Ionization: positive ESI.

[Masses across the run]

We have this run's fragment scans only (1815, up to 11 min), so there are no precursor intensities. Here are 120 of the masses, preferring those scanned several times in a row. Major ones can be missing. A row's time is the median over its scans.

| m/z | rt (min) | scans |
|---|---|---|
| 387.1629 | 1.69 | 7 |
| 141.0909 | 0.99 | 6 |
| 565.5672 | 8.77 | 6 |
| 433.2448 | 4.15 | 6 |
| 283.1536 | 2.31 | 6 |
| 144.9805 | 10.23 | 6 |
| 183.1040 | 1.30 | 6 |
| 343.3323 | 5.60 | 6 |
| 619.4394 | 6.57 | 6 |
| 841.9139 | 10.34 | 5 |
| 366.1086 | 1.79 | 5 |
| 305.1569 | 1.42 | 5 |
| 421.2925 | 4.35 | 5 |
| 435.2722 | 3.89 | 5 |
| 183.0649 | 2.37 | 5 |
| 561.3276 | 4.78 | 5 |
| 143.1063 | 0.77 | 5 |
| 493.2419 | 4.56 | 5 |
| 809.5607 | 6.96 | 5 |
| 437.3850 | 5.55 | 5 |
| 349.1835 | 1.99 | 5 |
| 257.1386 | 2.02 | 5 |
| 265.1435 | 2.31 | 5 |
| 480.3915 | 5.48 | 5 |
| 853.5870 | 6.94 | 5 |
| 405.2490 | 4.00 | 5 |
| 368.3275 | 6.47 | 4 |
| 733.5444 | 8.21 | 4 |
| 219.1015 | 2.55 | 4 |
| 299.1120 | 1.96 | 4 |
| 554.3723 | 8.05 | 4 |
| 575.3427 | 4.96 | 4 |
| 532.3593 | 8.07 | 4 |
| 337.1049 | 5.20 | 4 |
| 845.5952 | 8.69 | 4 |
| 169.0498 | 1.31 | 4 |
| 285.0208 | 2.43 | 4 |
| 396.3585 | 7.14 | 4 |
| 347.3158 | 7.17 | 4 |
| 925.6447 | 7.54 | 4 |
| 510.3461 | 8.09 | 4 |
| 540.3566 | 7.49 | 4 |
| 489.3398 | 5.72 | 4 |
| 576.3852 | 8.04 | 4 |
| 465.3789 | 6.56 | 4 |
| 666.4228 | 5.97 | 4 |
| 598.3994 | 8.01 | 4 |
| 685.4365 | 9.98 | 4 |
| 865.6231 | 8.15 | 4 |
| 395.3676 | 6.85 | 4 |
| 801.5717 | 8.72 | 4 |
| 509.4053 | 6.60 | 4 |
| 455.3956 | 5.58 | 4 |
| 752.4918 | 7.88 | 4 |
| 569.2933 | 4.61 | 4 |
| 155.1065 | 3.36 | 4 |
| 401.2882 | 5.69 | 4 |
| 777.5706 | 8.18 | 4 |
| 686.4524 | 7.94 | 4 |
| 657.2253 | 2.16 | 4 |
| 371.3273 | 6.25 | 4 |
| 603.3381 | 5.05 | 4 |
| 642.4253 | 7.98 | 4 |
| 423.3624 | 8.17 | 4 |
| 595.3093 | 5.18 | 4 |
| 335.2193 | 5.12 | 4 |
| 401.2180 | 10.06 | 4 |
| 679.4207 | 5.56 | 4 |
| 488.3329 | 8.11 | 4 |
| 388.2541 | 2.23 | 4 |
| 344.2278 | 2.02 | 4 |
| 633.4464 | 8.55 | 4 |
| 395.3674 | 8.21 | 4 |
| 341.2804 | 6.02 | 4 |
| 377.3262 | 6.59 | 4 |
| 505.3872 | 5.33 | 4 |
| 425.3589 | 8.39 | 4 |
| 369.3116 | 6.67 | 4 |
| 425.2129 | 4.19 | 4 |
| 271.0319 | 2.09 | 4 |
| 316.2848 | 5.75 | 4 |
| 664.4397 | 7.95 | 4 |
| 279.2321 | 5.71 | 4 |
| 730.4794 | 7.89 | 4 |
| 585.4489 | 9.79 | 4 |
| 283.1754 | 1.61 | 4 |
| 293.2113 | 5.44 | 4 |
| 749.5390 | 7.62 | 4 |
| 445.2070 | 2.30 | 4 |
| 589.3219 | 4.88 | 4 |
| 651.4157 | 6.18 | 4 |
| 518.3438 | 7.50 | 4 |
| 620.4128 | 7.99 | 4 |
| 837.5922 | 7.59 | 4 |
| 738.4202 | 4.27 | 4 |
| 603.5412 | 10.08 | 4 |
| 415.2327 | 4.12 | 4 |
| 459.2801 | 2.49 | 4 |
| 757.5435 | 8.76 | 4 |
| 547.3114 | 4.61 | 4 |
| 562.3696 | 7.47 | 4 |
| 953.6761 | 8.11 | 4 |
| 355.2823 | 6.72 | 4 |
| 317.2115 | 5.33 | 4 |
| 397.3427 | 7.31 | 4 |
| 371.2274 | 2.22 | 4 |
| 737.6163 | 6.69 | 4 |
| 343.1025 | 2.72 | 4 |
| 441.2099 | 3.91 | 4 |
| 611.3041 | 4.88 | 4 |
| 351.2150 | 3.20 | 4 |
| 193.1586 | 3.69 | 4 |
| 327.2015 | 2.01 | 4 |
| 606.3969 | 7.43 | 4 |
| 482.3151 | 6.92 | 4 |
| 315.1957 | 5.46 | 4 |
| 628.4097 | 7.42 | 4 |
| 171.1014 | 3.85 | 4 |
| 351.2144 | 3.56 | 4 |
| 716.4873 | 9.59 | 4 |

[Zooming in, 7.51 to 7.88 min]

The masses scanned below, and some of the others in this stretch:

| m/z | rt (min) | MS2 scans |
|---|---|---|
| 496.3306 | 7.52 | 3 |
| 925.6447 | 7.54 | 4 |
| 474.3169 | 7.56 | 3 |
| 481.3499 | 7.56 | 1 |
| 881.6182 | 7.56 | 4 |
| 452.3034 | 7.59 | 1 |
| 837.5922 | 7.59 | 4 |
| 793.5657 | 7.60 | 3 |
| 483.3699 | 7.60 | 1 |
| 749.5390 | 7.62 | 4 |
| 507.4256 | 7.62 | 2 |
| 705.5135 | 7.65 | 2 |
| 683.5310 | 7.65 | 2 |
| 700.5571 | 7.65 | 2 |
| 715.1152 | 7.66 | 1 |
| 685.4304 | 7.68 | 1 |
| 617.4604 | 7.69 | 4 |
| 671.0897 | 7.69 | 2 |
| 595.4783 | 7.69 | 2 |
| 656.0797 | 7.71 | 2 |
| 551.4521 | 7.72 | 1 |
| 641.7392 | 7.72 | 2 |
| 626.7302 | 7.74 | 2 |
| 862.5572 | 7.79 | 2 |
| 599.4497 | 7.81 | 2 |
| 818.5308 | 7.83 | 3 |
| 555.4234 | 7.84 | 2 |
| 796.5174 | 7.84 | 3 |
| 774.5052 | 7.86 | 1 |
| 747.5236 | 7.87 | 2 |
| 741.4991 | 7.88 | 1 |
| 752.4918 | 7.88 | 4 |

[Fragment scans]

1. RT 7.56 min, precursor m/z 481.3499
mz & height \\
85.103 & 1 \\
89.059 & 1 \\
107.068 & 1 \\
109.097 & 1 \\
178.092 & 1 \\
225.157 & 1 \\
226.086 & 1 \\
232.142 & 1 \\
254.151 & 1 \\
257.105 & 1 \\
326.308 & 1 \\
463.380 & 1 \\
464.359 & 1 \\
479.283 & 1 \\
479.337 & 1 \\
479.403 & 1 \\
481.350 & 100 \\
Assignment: Composition C26H50NaO6+; not identified further. Another ion of the same compound would help confirm this.

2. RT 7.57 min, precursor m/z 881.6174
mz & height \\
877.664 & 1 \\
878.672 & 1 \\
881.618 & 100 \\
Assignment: Best ion formula, uncertain: C44H90NaO15+. Another ion of the same compound would help confirm this.

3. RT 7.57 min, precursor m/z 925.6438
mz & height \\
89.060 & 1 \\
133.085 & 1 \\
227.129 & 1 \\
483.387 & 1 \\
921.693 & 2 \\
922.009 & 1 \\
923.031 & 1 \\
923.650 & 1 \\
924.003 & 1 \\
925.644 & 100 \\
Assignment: Best ion formula, uncertain: C46H94NaO16+. Another ion of the same compound would help confirm this.

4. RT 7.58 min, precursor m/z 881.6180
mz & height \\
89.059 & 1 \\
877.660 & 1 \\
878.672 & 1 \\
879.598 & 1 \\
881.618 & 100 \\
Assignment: Best ion formula, uncertain: C44H90NaO15+. Another ion of the same compound would help confirm this.

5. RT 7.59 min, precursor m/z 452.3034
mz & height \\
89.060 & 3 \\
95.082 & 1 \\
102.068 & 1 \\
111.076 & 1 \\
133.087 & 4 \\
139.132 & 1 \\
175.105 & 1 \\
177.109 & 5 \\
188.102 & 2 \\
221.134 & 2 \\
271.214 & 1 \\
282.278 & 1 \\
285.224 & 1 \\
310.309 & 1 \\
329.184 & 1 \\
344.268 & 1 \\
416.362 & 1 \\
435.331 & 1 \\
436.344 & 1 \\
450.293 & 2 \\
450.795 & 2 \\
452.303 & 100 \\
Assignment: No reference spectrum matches. No formula scored well. Low-mass fragments fit 89.060 C4H9O2+. Possible markers: 89.060 (polyethylene glycol unit).

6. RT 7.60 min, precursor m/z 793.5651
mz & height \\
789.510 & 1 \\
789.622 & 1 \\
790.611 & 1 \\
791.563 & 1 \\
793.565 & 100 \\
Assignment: Best ion formula, uncertain: C40H82NaO13+. Another ion of the same compound would help confirm this.

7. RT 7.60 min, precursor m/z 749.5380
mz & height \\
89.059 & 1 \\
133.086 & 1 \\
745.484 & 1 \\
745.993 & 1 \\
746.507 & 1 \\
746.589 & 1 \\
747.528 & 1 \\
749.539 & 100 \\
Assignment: Best ion formula, uncertain: C38H78NaO12+. Another ion of the same compound would help confirm this.

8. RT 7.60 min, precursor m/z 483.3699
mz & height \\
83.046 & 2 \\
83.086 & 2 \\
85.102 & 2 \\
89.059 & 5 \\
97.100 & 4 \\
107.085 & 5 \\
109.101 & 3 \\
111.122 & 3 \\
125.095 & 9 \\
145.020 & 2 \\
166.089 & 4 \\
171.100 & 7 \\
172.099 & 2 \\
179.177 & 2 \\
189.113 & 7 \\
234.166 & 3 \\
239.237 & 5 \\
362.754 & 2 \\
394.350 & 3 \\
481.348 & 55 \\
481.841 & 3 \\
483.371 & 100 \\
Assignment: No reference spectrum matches. No formula scored well. Low-mass fragments fit 109.101 C8H13+, 107.085 C8H11+, 97.100 C7H13+, 89.059 C4H9O2+.

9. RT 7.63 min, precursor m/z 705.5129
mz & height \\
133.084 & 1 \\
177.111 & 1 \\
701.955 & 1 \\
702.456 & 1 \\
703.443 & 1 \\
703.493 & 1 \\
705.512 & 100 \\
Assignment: Best ion formula, uncertain: C36H74NaO11+. Another ion of the same compound would help confirm this.

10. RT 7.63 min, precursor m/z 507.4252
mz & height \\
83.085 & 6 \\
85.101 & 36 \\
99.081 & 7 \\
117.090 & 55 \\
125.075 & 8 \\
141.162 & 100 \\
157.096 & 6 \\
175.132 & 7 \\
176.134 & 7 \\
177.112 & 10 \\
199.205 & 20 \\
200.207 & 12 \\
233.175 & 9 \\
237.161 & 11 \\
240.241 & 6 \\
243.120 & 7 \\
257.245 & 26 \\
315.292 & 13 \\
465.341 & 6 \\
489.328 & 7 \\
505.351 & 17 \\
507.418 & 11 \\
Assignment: C28H59O7+; most likely C28H58O7 as [M+H]+. No structure assigned. This scan alone may not settle the call.
Peaks:
507.418 = C28H59O7+ precursor
199.205 = C13H27O+
175.132 = C9H19O3+
141.162 = C10H21+
117.090 = C6H13O2+
85.101 = C6H13+
83.085 = C6H11+

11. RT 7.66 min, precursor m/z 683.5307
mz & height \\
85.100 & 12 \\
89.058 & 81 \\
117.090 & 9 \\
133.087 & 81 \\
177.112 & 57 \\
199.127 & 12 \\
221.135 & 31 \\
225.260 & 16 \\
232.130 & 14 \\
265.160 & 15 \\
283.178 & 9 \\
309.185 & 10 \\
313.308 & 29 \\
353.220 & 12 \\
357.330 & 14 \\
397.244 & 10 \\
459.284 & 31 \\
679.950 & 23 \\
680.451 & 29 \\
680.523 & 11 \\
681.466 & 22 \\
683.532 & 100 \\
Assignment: Best ion formula, uncertain: C36H75O11+. This scan alone may not settle the call.

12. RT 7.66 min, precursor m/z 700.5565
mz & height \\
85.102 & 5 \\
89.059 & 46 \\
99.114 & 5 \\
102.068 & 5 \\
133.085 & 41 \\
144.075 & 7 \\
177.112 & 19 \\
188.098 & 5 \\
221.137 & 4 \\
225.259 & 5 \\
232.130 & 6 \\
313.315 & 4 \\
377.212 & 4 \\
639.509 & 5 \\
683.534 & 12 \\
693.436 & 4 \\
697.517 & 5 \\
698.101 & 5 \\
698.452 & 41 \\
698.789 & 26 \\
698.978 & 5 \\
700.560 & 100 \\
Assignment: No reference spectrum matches. No formula scored well. Low-mass fragments fit 133.085 C6H13O3+, 89.059 C4H9O2+. Possible markers: 133.085 (polyethylene glycol unit), 89.059 (polyethylene glycol unit).

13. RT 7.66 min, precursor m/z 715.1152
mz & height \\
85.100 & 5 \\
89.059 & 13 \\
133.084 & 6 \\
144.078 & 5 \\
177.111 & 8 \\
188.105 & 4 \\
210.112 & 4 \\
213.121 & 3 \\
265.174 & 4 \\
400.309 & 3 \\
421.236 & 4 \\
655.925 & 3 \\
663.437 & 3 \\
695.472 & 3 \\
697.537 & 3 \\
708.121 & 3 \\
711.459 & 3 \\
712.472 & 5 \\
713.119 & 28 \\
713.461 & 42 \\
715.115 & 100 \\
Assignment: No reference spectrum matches. No formula scored well. Low-mass fragments fit 89.059 C4H9O2+, 85.100 C6H13+. Possible markers: 89.059 (polyethylene glycol unit).

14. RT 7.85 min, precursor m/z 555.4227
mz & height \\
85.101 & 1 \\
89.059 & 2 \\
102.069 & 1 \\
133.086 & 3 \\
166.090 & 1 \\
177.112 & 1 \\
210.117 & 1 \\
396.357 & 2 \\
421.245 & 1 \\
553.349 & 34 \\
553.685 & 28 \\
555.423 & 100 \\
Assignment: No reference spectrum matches. No formula scored well. Low-mass fragments fit 133.086 C6H13O3+, 89.059 C4H9O2+.

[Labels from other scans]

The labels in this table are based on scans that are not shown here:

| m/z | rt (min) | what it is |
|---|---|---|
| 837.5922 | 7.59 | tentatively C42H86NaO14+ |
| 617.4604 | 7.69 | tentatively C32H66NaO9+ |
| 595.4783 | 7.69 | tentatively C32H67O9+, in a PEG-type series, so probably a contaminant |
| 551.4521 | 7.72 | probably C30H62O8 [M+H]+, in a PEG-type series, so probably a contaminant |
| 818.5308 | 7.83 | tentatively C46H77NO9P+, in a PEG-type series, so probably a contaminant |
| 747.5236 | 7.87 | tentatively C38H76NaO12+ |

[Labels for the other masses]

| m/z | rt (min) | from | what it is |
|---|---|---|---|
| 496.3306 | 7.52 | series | probably a PEG-type polymer or detergent, one of a series with steps of C2H4O |
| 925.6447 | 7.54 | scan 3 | tentatively C46H94NaO16+ |
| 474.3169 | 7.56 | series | probably a PEG-type polymer or detergent, one of a series with steps of C2H4O |
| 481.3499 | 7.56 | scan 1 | probably C26H50NaO6+ |
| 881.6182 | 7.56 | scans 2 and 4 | tentatively C44H90NaO15+ |
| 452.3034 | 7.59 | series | probably a PEG-type polymer or detergent, one of a series with steps of C2H4O |
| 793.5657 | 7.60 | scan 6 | tentatively C40H82NaO13+ |
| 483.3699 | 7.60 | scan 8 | no label |
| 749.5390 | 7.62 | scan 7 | tentatively C38H78NaO12+ |
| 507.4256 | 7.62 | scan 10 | probably C28H58O7 [M+H]+, in a PEG-type series, so probably a contaminant |
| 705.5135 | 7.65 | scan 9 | tentatively C36H74NaO11+ |
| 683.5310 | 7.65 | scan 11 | tentatively C36H75O11+, in a PEG-type series, so probably a contaminant |
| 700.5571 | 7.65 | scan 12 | no label |
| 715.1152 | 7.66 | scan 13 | no label |
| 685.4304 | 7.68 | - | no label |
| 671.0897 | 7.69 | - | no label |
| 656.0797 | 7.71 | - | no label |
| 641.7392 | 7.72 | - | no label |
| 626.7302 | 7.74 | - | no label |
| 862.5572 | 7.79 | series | probably a PEG-type polymer or detergent, one of a series with steps of C2H4O |
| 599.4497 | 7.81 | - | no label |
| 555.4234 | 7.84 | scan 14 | no label |
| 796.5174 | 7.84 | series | probably a PEG-type polymer or detergent, one of a series with steps of C2H4O |
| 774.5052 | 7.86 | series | probably a PEG-type polymer or detergent, one of a series with steps of C2H4O |
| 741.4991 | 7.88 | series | probably a PEG-type polymer or detergent, one of a series with steps of C2H4O |
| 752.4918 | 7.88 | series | probably a PEG-type polymer or detergent, one of a series with steps of C2H4O |